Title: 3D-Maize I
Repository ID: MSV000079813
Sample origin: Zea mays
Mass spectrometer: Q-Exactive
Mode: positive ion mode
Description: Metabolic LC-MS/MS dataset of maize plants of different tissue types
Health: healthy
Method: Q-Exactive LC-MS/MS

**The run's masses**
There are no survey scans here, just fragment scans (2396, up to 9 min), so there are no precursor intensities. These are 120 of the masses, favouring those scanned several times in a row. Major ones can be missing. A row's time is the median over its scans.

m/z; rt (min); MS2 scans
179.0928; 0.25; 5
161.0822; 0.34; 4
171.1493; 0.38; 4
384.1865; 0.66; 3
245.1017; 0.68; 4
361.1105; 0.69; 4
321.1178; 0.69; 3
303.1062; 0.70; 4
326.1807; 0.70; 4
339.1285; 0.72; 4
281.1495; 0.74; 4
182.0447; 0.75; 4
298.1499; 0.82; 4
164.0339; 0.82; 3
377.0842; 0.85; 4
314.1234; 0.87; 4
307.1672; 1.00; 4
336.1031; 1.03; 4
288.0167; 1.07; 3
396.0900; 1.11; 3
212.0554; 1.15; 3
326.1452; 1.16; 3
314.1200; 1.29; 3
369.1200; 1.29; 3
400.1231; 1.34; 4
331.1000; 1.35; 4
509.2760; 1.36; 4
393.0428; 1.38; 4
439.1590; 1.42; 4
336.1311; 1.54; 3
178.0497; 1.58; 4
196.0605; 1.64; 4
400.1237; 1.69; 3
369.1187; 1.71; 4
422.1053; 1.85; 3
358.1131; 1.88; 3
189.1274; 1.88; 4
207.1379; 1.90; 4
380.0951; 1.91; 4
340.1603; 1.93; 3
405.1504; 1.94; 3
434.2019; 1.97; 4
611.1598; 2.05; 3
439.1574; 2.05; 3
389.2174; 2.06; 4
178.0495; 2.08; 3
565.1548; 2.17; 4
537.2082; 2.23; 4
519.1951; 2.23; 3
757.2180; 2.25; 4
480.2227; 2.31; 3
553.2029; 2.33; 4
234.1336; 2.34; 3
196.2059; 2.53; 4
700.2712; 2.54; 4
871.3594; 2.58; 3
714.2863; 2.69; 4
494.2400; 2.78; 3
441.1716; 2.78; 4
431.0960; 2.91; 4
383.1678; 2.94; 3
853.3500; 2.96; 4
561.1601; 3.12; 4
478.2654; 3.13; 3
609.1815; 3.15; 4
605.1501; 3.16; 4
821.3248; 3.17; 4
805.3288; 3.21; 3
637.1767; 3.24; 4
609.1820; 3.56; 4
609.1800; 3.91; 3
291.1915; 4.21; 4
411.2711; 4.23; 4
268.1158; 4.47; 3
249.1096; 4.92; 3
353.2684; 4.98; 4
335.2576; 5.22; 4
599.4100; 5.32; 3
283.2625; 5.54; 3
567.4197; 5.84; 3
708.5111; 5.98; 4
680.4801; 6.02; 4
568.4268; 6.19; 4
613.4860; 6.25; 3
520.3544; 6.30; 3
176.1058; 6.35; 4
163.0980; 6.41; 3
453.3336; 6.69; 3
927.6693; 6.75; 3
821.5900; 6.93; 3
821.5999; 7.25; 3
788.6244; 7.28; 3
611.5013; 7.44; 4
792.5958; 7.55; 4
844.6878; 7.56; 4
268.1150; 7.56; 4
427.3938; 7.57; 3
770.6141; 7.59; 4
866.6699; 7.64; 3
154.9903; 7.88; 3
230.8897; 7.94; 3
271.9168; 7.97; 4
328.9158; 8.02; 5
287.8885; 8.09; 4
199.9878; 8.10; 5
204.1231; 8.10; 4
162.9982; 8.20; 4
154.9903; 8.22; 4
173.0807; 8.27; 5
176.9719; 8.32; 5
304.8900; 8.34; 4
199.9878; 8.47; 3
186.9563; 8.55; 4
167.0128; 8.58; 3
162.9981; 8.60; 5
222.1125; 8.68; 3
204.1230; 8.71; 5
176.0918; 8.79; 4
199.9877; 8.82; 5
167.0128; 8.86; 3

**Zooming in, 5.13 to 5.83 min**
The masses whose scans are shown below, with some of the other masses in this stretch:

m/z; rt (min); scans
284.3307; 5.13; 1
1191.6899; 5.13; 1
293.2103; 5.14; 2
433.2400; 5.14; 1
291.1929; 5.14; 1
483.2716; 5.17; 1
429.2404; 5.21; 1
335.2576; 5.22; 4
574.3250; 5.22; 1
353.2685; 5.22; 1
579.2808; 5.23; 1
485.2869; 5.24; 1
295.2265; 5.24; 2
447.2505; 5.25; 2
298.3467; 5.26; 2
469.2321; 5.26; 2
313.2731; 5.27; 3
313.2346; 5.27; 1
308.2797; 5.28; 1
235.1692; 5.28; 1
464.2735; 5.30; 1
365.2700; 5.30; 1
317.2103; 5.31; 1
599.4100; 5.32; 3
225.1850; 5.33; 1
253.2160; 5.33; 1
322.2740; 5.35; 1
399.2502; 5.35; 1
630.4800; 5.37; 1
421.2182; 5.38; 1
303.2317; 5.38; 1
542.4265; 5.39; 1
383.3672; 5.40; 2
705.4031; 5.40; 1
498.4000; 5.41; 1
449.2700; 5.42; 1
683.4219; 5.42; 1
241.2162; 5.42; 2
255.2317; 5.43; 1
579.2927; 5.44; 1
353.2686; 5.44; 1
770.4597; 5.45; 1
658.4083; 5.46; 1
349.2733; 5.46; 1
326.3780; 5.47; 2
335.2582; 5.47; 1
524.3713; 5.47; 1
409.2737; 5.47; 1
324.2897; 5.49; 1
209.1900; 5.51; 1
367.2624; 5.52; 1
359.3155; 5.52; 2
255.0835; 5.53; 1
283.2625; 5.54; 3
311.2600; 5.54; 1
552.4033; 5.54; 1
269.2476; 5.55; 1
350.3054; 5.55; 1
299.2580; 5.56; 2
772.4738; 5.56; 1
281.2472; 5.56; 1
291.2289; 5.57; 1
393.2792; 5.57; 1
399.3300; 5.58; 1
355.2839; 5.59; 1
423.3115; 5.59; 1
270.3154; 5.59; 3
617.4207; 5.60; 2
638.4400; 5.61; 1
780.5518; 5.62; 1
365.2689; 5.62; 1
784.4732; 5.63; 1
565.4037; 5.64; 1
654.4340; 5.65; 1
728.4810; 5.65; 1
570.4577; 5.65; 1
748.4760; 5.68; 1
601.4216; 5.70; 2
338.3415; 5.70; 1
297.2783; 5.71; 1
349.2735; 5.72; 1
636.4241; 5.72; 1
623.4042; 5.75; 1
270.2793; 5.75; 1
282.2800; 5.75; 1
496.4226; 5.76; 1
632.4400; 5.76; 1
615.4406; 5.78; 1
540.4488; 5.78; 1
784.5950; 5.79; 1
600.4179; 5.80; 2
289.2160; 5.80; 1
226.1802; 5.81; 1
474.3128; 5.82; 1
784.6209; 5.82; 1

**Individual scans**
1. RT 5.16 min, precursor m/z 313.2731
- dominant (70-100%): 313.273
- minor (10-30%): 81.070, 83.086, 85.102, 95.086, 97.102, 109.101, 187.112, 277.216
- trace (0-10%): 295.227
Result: A weak lead: MG 16:0, C19H38O4, [M+H-H2O]+.
Fragment ions:
- m/z 81.070 C6H9+
- m/z 83.086 C6H11+
- m/z 85.102 C6H13+
- m/z 95.086 C7H11+
- m/z 97.102 C7H13+
- m/z 109.101 C8H13+
- m/z 313.273 C19H37O3+ precursor

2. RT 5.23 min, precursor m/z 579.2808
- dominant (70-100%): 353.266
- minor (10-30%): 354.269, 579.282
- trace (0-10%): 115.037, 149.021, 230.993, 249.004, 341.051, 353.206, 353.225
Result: Likely the lipid SQMG 16:0 (C25H48O11S, [M+Na]+).
Fragment ions:
- m/z 341.051 C9H18NaO10S+
- m/z 353.266 C19H38NaO4+
- m/z 579.282 C25H48NaO11S+ precursor

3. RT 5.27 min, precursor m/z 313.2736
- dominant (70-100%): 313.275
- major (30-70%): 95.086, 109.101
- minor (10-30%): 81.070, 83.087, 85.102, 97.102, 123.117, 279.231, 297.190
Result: A weak lead: MG 16:0, C19H38O4, [M+H-H2O]+.
Fragment ions:
- m/z 81.070 C6H9+
- m/z 85.102 C6H13+
- m/z 95.086 C7H11+
- m/z 97.102 C7H13+
- m/z 109.101 C8H13+
- m/z 123.117 C9H15+
- m/z 279.231 C18H31O2+
- m/z 313.275 C19H37O3+ precursor

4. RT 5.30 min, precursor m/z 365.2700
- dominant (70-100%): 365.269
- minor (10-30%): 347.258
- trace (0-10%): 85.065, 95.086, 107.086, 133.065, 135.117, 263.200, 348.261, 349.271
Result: C22H37O4+; most likely C22H36O4 as [M+H]+. No structure assigned.
Fragment ions:
- m/z 85.065 C5H9O+
- m/z 95.086 C7H11+
- m/z 107.086 C8H11+
- m/z 133.065 C9H9O+
- m/z 135.117 C10H15+
- m/z 263.200 C17H27O2+
- m/z 347.258 C22H35O3+ (H2O lost)
- m/z 365.269 C22H37O4+ precursor

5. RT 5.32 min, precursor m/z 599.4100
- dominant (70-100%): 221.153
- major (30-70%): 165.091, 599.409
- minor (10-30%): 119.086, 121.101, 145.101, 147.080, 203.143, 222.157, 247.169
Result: Ion formula probably C40H55O4+. Class: Prenol lipids.
Fragment ions:
- m/z 119.086 C9H11+
- m/z 121.101 C9H13+
- m/z 145.101 C11H13+
- m/z 147.080 C10H11O+
- m/z 165.091 C10H13O2+
- m/z 203.143 C14H19O+
- m/z 221.153 C14H21O2+
- m/z 247.169 C16H23O2+
- m/z 599.409 C40H55O4+ precursor

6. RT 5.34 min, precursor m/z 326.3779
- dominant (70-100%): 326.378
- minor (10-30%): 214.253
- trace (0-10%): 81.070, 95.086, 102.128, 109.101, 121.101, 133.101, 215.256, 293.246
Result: Ion formula C22H48N+; adduct and structure open. Class: Organonitrogen compounds.
Fragment ions:
- m/z 102.128 C6H16N+
- m/z 214.253 C14H32N+
- m/z 326.378 C22H48N+ precursor

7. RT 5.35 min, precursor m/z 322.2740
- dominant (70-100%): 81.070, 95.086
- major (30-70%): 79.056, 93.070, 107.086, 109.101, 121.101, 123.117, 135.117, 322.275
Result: Ion formula C20H36NO2+; adduct and structure open.
Fragment ions:
- m/z 81.070 C6H9+
- m/z 93.070 C7H9+
- m/z 95.086 C7H11+
- m/z 107.086 C8H11+
- m/z 109.101 C8H13+
- m/z 121.101 C9H13+
- m/z 123.117 C9H15+
- m/z 135.117 C10H15+
- m/z 322.275 C20H36NO2+ precursor

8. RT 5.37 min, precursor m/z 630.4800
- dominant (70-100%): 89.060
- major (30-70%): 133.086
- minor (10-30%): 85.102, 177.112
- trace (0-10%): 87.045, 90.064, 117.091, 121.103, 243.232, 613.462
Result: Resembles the [M+NH4]+ spectrum of Polidocanol (CCCCCCCCCCCCOCCOCCOCCOCCOCCOCCOCCOCCOCCO, m/z 600.4681); the precursor differs by +CH2O. Likely C31H64O11, observed as [M+NH4]+. Treat the relationship as a lead only.
Fragment ions:
- m/z 85.102 C6H13+
- m/z 87.045 C4H7O2+
- m/z 89.060 C4H9O2+
- m/z 117.091 C6H13O2+
- m/z 133.086 C6H13O3+
- m/z 177.112 C8H17O4+
- m/z 243.232 C15H31O2+

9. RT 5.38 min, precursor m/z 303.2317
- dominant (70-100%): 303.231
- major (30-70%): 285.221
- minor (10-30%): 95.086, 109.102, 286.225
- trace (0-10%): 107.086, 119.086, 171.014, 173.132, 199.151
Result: Ion formula C20H31O2+; adduct and structure open.
Structure candidates, most likely first:
- 0.07 Norethandrolone, CCC1(O)CCC2C3CCC4=CC(=O)CCC4C3CCC21C as [M+H]+
- 0.05 Isonerylgeraniol-18-oic acid, CC(C)=CCCC(=CCCC(C)=CCCC(C)=CCO)C(=O)O as [M+H-H2O]+
- 0.88 something else
Fragment ions:
- m/z 95.086 C7H11+
- m/z 107.086 C8H11+
- m/z 109.102 C8H13+
- m/z 119.086 C9H11+
- m/z 173.132 C13H17+
- m/z 285.221 C20H29O+ (H2O lost)
- m/z 303.231 C20H31O2+ precursor

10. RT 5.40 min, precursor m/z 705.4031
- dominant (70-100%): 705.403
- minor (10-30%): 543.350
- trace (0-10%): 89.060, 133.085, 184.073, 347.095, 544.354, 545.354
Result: C33H62NaO14+; most likely C33H62O14 as [M+Na]+. No structure assigned. Class: Glycerolipids.
Fragment ions:
- m/z 347.095 C12H20NaO10+
- m/z 543.350 C27H52NaO9+
- m/z 705.403 C33H62NaO14+ precursor

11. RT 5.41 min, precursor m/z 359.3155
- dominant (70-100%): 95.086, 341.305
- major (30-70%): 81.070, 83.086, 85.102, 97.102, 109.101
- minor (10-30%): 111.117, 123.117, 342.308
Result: Tentative: MG 18:0 (C21H42O4, [M+H]+). (monoacylglycerol).
Fragment ions:
- m/z 81.070 C6H9+
- m/z 83.086 C6H11+
- m/z 85.102 C6H13+
- m/z 95.086 C7H11+
- m/z 97.102 C7H13+
- m/z 109.101 C8H13+
- m/z 111.117 C8H15+
- m/z 123.117 C9H15+
- m/z 341.305 C21H41O3+ (H2O lost)

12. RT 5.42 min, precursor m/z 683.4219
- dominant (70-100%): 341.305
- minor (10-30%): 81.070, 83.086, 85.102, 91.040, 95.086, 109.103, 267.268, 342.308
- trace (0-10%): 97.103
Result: Comes out with scan 10, and the two masses fit one molecule, C33H62O14, as [M+Na]+ there and [M+H]+ here. So this ion is probably C33H63O14+.
Fragment ions:
- m/z 81.070 C6H9+
- m/z 83.086 C6H11+
- m/z 85.102 C6H13+
- m/z 95.086 C7H11+
- m/z 267.268 C18H35O+
- m/z 341.305 C21H41O3+

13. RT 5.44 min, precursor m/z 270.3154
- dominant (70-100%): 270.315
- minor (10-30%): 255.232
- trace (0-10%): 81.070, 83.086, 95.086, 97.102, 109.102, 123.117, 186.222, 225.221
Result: Ion formula C18H40N+; adduct and structure open.

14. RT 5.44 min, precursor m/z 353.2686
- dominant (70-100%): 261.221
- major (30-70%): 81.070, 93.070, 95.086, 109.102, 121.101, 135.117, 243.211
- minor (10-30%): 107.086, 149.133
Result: A weak lead: MG 18:3, C21H36O4, [M+H]+.
Fragment ions:
- m/z 81.070 C6H9+
- m/z 93.070 C7H9+
- m/z 95.086 C7H11+
- m/z 107.086 C8H11+
- m/z 109.102 C8H13+
- m/z 121.101 C9H13+
- m/z 135.117 C10H15+
- m/z 149.133 C11H17+
- m/z 243.211 C18H27+
- m/z 261.221 C18H29O+ (C3H8O3 lost)

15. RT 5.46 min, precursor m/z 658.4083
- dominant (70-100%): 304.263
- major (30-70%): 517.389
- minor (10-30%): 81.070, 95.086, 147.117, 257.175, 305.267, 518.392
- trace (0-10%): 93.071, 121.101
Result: C34H61NO9P+; most likely C34H60NO9P as [M+H]+. No structure assigned. Class: Glycerophospholipids.
Structure candidates for C34H60NO9P [M+H]+, most likely first:
- 0.21 CCC=CCC=CCC=CCCCCCCCC(=O)NCCOP(=O)(O)OCC(COC(=O)CC)OC(=O)CCCCCCC
- 0.18 CCC=CCC=CCC=CCCCCCCCC(=O)NCCOP(=O)(O)OCC(COC(=O)CCCCCCC)OC(=O)CC
- 0.06 CCCCCC=CCC=CCC=CCCCCC(=O)NCCOP(=O)(O)OCC(COC(=O)CC)OC(=O)CCCCCCC
- 0.05 CCCCCC=CCC=CCC=CCCCCC(=O)NCCOP(=O)(O)OCC(COC(=O)CCCCCCC)OC(=O)CC
- 0.50 something else
Fragment ions:
- m/z 81.070 C6H9+
- m/z 95.086 C7H11+
- m/z 121.101 C9H13+
- m/z 147.117 C11H15+
- m/z 257.175 C14H25O4+
- m/z 304.263 C20H34NO+
- m/z 517.389 C32H53O5+

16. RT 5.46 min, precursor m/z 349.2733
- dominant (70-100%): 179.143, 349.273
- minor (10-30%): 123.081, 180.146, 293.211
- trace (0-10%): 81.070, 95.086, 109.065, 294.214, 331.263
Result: Ion formula C22H37O3+; adduct and structure open.
Fragment ions:
- m/z 81.070 C6H9+
- m/z 95.086 C7H11+
- m/z 109.065 C7H9O+
- m/z 123.081 C8H11O+
- m/z 179.143 C12H19O+
- m/z 293.211 C18H29O3+ (C4H8 lost)
- m/z 331.263 C22H35O2+ (H2O lost)
- m/z 349.273 C22H37O3+ precursor

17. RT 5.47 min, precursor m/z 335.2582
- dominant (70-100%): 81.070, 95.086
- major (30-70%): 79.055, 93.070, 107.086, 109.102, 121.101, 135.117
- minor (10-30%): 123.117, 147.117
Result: Comes out with scan 14, and together they fit one molecule, C21H36O4, as [M+H]+ there and [M+H-H2O]+ here. From this scan alone: Candidate ion formulas, none certain: C21H35O3+ 0.90. If C21H35O3+: peaks explained: 147.117 C11H15+, 135.117 C10H15+, 123.117 C9H15+, 121.101 C9H13+, 109.102 C8H13+, 107.086 C8H11+, 95.086 C7H11+, 93.070 C7H9+, 81.070 C6H9+, 79.055 C6H7+. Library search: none.

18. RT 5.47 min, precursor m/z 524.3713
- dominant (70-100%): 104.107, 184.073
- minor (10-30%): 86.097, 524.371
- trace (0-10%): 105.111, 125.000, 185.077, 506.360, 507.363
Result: [M+H]+ of LPC 18:0, C26H54NO7P (rule-based lipid annotation).
Fragment ions:
- m/z 86.097 C5H12N+
- m/z 104.107 C5H14NO+
- m/z 125.000 C2H6O4P+
- m/z 184.073 C5H15NO4P+
- m/z 506.360 C26H53NO6P+ (H2O lost)
- m/z 524.371 C26H55NO7P+ precursor

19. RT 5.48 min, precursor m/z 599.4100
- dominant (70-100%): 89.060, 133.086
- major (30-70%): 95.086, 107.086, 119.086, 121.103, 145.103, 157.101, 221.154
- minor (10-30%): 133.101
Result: Ion formula C40H55O4+; adduct and structure open. Class: Prenol lipids.
Fragment ions:
- m/z 95.086 C7H11+
- m/z 107.086 C8H11+
- m/z 119.086 C9H11+
- m/z 133.101 C10H13+
- m/z 157.101 C12H13+
- m/z 221.154 C14H21O2+

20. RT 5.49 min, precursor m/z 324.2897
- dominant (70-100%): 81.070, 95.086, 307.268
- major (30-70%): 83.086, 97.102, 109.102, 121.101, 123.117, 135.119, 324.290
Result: Ion formula C20H38NO2+; adduct and structure open.
Fragment ions:
- m/z 81.070 C6H9+
- m/z 83.086 C6H11+
- m/z 95.086 C7H11+
- m/z 97.102 C7H13+
- m/z 109.102 C8H13+
- m/z 121.101 C9H13+
- m/z 123.117 C9H15+
- m/z 324.290 C20H38NO2+ precursor

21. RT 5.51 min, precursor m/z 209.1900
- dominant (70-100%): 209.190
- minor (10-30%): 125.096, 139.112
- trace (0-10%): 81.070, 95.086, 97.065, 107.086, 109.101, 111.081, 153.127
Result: Ion formula C14H25O+; adduct and structure open.
Fragment ions:
- m/z 81.070 C6H9+
- m/z 95.086 C7H11+
- m/z 97.065 C6H9O+
- m/z 107.086 C8H11+
- m/z 109.101 C8H13+
- m/z 111.081 C7H11O+ (C7H14 lost)
- m/z 125.096 C8H13O+ (C6H12 lost)
- m/z 139.112 C9H15O+ (C5H10 lost)
- m/z 153.127 C10H17O+ (C4H8 lost)
- m/z 209.190 C14H25O+ precursor

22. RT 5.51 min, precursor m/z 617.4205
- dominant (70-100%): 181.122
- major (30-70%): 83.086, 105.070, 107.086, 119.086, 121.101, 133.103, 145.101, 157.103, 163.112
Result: Ion formula probably C40H57O5+.
Fragment ions:
- m/z 83.086 C6H11+
- m/z 105.070 C8H9+
- m/z 107.086 C8H11+
- m/z 119.086 C9H11+
- m/z 121.101 C9H13+
- m/z 145.101 C11H13+
- m/z 163.112 C11H15O+
- m/z 181.122 C11H17O2+

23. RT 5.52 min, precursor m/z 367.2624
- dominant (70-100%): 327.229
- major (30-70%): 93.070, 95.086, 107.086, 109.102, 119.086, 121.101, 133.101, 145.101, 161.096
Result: Ion formula C25H35O2+; adduct and structure open. Class: Prenol lipids.
Structure candidates, most likely first:
- 0.19 CC(C=O)=CC=CC=C(C)C=CC=C(C)C=CC1C(C)=CC(O)CC1(C)C as [M+H]+
- 0.08 CC(C=O)=CC=CC=C(C)C=CC=C(C)C=CC1(O)C(C)(C)CCCC1(C)O as [M+H-H2O]+
- 0.73 something else
Fragment ions:
- m/z 93.070 C7H9+
- m/z 95.086 C7H11+
- m/z 107.086 C8H11+
- m/z 109.102 C8H13+
- m/z 119.086 C9H11+
- m/z 121.101 C9H13+
- m/z 133.101 C10H13+
- m/z 145.101 C11H13+
- m/z 161.096 C11H13O+

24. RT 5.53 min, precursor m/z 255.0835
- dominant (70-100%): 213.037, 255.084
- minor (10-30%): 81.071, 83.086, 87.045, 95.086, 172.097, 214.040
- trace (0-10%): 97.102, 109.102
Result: Precursor loses C3H6 to 213.037. Fragments with one fitting formula: 97.102 C7H13+, 95.086 C7H11+, 87.045 C4H7O2+, 83.086 C6H11+, 81.071 C6H9+. Formula: undetermined. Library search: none.

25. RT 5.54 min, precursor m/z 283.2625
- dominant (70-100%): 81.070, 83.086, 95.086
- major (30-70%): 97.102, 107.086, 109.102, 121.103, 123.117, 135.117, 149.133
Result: C18H35O2+; most likely C18H34O2 as [M+H]+. No structure assigned. Class: Fatty Acyls.
Fragment ions:
- m/z 81.070 C6H9+
- m/z 83.086 C6H11+
- m/z 95.086 C7H11+
- m/z 97.102 C7H13+
- m/z 107.086 C8H11+
- m/z 109.102 C8H13+
- m/z 123.117 C9H15+
- m/z 135.117 C10H15+
- m/z 149.133 C11H17+

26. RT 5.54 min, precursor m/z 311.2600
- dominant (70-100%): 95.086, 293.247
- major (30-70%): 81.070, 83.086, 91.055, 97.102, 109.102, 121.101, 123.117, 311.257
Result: Ion formula C19H35O3+; adduct and structure open.
Fragment ions:
- m/z 81.070 C6H9+
- m/z 83.086 C6H11+
- m/z 91.055 C7H7+
- m/z 95.086 C7H11+
- m/z 97.102 C7H13+
- m/z 109.102 C8H13+
- m/z 121.101 C9H13+
- m/z 123.117 C9H15+
- m/z 293.247 C19H33O2+ (H2O lost)
- m/z 311.257 C19H35O3+ precursor

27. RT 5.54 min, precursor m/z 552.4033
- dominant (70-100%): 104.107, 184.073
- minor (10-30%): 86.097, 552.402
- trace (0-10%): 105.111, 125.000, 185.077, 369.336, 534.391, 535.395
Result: LPC 20:0, C28H58NO7P, [M+H]+; lysophosphatidylcholine by its class-specific fragments.
Fragment ions:
- m/z 86.097 C5H12N+
- m/z 104.107 C5H14NO+
- m/z 125.000 C2H6O4P+
- m/z 184.073 C5H15NO4P+
- m/z 534.391 C28H57NO6P+ (H2O lost)
- m/z 552.402 C28H59NO7P+ precursor

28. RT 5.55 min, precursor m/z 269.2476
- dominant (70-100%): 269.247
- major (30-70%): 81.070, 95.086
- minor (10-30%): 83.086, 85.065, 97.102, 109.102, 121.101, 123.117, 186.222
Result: Ion formula C17H33O2+; adduct and structure open.
Fragment ions:
- m/z 81.070 C6H9+
- m/z 83.086 C6H11+
- m/z 85.065 C5H9O+
- m/z 95.086 C7H11+
- m/z 97.102 C7H13+
- m/z 109.102 C8H13+
- m/z 121.101 C9H13+
- m/z 123.117 C9H15+
- m/z 269.247 C17H33O2+ precursor

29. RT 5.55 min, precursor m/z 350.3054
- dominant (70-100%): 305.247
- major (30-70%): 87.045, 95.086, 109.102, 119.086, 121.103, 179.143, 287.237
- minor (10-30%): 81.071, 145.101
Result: Ion formula C22H40NO2+; adduct and structure open.
Fragment ions:
- m/z 87.045 C4H7O2+
- m/z 95.086 C7H11+
- m/z 109.102 C8H13+
- m/z 119.086 C9H11+
- m/z 145.101 C11H13+
- m/z 179.143 C12H19O+
- m/z 287.237 C20H31O+
- m/z 305.247 C20H33O2+ (C2H7N lost)

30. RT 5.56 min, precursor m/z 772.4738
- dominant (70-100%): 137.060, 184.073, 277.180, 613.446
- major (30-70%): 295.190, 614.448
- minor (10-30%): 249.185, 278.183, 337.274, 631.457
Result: Precursor loses C2H8NO4P to 631.457. Formula: undetermined. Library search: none.

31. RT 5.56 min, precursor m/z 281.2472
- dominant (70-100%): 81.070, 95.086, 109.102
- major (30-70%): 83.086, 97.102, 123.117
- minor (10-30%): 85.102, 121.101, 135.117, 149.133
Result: Ion formula C18H33O2+; adduct and structure open. Class: Fatty Acyls.
Fragment ions:
- m/z 81.070 C6H9+
- m/z 83.086 C6H11+
- m/z 85.102 C6H13+
- m/z 95.086 C7H11+
- m/z 97.102 C7H13+
- m/z 109.102 C8H13+
- m/z 121.101 C9H13+
- m/z 123.117 C9H15+
- m/z 135.117 C10H15+
- m/z 149.133 C11H17+

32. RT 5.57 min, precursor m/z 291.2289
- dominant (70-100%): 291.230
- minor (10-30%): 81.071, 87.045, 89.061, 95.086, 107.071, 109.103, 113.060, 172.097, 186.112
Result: Fragments with one fitting formula: 113.060 C6H9O2+, 107.071 C4H11O3+, 95.086 C7H11+, 87.045 C4H7O2+, 81.071 C6H9+. Formula: undetermined. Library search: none.

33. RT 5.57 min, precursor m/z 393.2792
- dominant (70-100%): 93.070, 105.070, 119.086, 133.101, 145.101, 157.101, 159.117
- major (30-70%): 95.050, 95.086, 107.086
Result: C27H37O2+; most likely C27H36O2 as [M+H]+. No structure assigned. Class: Prenol lipids.
Structure candidates for C27H36O2 [M+H]+, most likely first:
- 0.37 3-hydroxy-10'-apo-alpha-carotenal, CC(C=CC=O)=CC=CC=C(C)C=CC=C(C)C=CC1C(C)=CC(O)CC1(C)C
- 0.63 something else
Fragment ions:
- m/z 93.070 C7H9+
- m/z 95.050 C6H7O+
- m/z 95.086 C7H11+
- m/z 105.070 C8H9+
- m/z 107.086 C8H11+
- m/z 119.086 C9H11+
- m/z 133.101 C10H13+
- m/z 145.101 C11H13+
- m/z 157.101 C12H13+
- m/z 159.117 C12H15+

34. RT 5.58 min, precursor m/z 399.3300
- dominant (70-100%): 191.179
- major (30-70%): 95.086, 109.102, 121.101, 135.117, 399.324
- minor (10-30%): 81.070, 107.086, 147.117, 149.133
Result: Fragments with one fitting formula: 149.133 C11H17+, 147.117 C11H15+, 135.117 C10H15+, 121.101 C9H13+, 109.102 C8H13+, 107.086 C8H11+, 95.086 C7H11+, 81.070 C6H9+. Formula: undetermined. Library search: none.

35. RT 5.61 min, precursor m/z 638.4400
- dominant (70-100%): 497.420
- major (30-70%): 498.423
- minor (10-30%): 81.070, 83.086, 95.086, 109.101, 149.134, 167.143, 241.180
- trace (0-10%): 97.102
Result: Ion formula C32H65NO9P+; adduct and structure open. Class: Glycerophospholipids.
Fragment ions:
- m/z 81.070 C6H9+
- m/z 83.086 C6H11+
- m/z 95.086 C7H11+
- m/z 97.102 C7H13+
- m/z 109.101 C8H13+
- m/z 167.143 C11H19O+
- m/z 241.180 C14H25O3+
- m/z 497.420 C30H57O5+

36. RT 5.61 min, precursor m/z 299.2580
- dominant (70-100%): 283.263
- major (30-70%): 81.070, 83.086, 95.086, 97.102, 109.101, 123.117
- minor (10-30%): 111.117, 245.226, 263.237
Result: Ion formula C18H35O3+; adduct and structure open.
Fragment ions:
- m/z 81.070 C6H9+
- m/z 83.086 C6H11+
- m/z 95.086 C7H11+
- m/z 97.102 C7H13+
- m/z 109.101 C8H13+
- m/z 111.117 C8H15+
- m/z 123.117 C9H15+
- m/z 245.226 C18H29+ (3 H2O lost)
- m/z 263.237 C18H31O+ (2 H2O lost)

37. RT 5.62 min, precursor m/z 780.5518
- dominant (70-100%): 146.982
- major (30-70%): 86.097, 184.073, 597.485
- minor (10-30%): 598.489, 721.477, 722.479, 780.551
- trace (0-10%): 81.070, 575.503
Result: C42H80NNaO8P+; most likely C42H80NO8P as [M+Na]+. No structure assigned. Class: Glycerophospholipids.
Fragment ions:
- m/z 81.070 C6H9+
- m/z 86.097 C5H12N+
- m/z 146.982 C2H5NaO4P+
- m/z 721.477 C39H71NaO8P+ (C3H9N lost)
- m/z 780.551 C42H80NNaO8P+ precursor

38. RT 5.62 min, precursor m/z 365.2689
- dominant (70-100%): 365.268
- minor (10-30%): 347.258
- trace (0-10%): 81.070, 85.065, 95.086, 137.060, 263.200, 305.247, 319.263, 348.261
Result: C22H37O4+; most likely C22H36O4 as [M+H]+. No structure assigned.
Fragment ions:
- m/z 81.070 C6H9+
- m/z 85.065 C5H9O+
- m/z 95.086 C7H11+
- m/z 137.060 C8H9O2+
- m/z 263.200 C17H27O2+
- m/z 305.247 C20H33O2+ (C2H4O2 lost)
- m/z 319.263 C21H35O2+ (CH2O2 lost)
- m/z 347.258 C22H35O3+ (H2O lost)
- m/z 365.268 C22H37O4+ precursor

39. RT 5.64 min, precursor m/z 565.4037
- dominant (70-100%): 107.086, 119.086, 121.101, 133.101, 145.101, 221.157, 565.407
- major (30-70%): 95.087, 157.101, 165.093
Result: Ion formula C40H53O2+; adduct and structure open. Class: Prenol lipids.
Structure candidates for C40H52O2 [M+H]+, most likely first:
- 0.07 Alloxanthin, CC(C#CC1=C(C)CC(O)CC1(C)C)=CC=CC(C)=CC=CC=C(C)C=CC=C(C)C#CC1=C(C)CC(O)CC1(C)C
- 0.03 CC(C#CC1=C(C)C=CCC1(C)C)=CC=CC(C)=CC=CC=C(C)C=CC=C(C)C=CC12OC(CC1(C)C)CC2(C)O (in silico)
- 0.90 something else
Fragment ions:
- m/z 107.086 C8H11+
- m/z 119.086 C9H11+
- m/z 121.101 C9H13+
- m/z 133.101 C10H13+
- m/z 145.101 C11H13+
- m/z 157.101 C12H13+
- m/z 565.407 C40H53O2+ precursor

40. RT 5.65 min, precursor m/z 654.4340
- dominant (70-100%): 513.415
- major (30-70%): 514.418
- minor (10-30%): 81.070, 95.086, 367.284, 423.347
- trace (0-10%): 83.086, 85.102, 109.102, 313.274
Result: Ion formula probably C32H65NO10P+.
Fragment ions:
- m/z 81.070 C6H9+
- m/z 83.086 C6H11+
- m/z 85.102 C6H13+
- m/z 95.086 C7H11+
- m/z 109.102 C8H13+
- m/z 313.274 C19H37O3+
- m/z 367.284 C22H39O4+
- m/z 423.347 C26H47O4+
- m/z 513.415 C30H57O6+

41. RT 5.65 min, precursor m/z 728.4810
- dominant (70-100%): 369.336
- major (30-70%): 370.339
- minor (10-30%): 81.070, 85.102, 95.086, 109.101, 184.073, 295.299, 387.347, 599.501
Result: Fragments with one fitting formula: 109.101 C8H13+, 95.086 C7H11+, 85.102 C6H13+, 81.070 C6H9+. Formula: undetermined. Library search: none.

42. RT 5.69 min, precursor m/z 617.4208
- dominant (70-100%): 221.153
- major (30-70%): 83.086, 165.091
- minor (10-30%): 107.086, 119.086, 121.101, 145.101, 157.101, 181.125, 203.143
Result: C40H57O5+; most likely C40H56O5 as [M+H]+. No structure assigned. Class: Prenol lipids.
Fragment ions:
- m/z 83.086 C6H11+
- m/z 107.086 C8H11+
- m/z 119.086 C9H11+
- m/z 121.101 C9H13+
- m/z 145.101 C11H13+
- m/z 157.101 C12H13+
- m/z 165.091 C10H13O2+
- m/z 203.143 C14H19O+
- m/z 221.153 C14H21O2+

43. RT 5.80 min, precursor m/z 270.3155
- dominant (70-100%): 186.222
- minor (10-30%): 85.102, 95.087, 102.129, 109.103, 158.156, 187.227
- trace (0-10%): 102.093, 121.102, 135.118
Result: Candidate ion formulas, none certain: C18H40N+ 0.36. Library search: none.

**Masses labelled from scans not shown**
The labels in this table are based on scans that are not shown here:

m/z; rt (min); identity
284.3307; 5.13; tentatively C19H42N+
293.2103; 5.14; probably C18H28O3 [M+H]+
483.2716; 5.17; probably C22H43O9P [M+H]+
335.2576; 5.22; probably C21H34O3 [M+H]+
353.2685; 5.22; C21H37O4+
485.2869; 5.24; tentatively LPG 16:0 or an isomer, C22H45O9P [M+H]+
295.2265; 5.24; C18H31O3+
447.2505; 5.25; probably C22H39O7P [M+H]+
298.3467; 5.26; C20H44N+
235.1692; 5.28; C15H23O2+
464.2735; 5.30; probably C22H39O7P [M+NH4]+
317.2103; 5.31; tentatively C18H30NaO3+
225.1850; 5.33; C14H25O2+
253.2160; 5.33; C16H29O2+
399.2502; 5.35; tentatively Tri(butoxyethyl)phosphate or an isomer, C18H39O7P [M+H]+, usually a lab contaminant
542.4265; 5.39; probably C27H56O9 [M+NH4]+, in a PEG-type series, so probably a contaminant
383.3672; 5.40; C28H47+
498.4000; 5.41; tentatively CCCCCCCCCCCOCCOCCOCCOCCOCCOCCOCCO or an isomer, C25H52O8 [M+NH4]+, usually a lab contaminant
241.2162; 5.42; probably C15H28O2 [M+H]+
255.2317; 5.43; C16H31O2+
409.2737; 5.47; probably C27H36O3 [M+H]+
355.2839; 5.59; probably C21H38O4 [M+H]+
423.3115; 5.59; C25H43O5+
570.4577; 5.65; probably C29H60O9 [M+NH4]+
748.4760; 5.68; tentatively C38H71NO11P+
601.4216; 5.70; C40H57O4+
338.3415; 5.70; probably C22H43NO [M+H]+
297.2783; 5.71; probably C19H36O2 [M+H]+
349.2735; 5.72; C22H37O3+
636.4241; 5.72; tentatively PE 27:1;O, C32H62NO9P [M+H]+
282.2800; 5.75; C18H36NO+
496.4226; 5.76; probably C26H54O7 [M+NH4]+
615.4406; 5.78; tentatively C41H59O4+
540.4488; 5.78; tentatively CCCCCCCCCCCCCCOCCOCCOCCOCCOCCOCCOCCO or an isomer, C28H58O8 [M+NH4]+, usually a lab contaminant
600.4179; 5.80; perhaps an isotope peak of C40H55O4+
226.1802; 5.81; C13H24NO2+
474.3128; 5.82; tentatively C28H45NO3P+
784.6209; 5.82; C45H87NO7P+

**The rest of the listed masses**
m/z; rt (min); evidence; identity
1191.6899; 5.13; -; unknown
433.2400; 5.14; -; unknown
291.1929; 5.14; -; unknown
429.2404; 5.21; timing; probably [M+H-H2O]+ of the molecule that gives 447.2505 (C22H39O7P)
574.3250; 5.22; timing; probably [M+NH4]+ of the molecule that gives 579.2808 (likely SQMG 16:0)
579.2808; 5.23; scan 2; likely SQMG 16:0, C25H48O11S [M+Na]+
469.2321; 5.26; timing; probably [M+Na]+ of the molecule that gives 447.2505 (C22H39O7P)
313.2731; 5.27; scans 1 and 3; tentatively MG 16:0, C19H38O4 [M+H-H2O]+
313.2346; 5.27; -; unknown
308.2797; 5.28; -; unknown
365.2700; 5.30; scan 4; probably C22H36O4 [M+H]+
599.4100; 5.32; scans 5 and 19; tentatively C40H55O4+
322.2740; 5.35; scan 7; C20H36NO2+
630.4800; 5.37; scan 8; probably C31H64O11 [M+NH4]+, in a PEG-type series, so probably a contaminant
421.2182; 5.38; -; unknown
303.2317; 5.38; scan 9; C20H31O2+
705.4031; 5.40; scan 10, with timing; probably [M+Na]+ of the molecule that gives 683.4219 (C33H62O14)
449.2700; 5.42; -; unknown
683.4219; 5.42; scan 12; probably C33H62O14 [M+H]+
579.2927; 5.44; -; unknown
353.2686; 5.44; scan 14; tentatively MG 18:3, C21H36O4 [M+H]+
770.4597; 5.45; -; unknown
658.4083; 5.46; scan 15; probably C34H60NO9P [M+H]+
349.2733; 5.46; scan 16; C22H37O3+
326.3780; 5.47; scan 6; C22H48N+
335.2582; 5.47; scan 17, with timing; probably [M+H-H2O]+ of the molecule that gives 353.2686 (tentatively MG 18:3)
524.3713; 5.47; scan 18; LPC 18:0, C26H54NO7P [M+H]+
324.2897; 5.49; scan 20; C20H38NO2+
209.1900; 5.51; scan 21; C14H25O+
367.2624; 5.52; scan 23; C25H35O2+
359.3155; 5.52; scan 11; tentatively MG 18:0 or an isomer, C21H42O4 [M+H]+
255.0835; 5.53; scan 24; unknown
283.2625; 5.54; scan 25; probably C18H34O2 [M+H]+
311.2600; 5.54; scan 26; C19H35O3+
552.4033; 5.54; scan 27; LPC 20:0, C28H58NO7P [M+H]+
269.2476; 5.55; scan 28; C17H33O2+
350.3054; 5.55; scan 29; C22H40NO2+
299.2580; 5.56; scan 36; C18H35O3+
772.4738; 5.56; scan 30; unknown
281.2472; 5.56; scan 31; C18H33O2+
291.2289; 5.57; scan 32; unknown
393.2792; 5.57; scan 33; probably C27H36O2 [M+H]+
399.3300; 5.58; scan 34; unknown
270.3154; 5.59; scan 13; probably C18H40N+
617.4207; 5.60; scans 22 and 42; probably C40H56O5 [M+H]+
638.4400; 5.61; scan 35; C32H65NO9P+
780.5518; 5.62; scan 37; probably C42H80NO8P [M+Na]+
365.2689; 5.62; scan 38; probably C22H36O4 [M+H]+
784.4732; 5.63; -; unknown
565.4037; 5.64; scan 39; C40H53O2+
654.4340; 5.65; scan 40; tentatively C32H65NO10P+
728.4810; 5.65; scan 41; unknown
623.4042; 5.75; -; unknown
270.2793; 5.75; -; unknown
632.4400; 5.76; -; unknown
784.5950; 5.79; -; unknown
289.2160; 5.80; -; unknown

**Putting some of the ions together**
- At 5.23 min, 2 masses probably come from one molecule, likely SQMG 16:0 (C25H48O11S): 579.2808 [M+Na]+ and 574.3250 [M+NH4]+.
- At 5.25 min, 3 masses probably come from one molecule, C22H39O7P: 447.2505 [M+H]+, 469.2321 [M+Na]+ and 429.2404 [M+H-H2O]+.
- At 5.42 min, 2 masses probably come from one molecule, C33H62O14: 683.4219 [M+H]+ and 705.4031 [M+Na]+.
- At 5.44 min, 2 masses probably come from one molecule, tentatively MG 18:3 (C21H36O4): 353.2686 [M+H]+ and 335.2582 [M+H-H2O]+.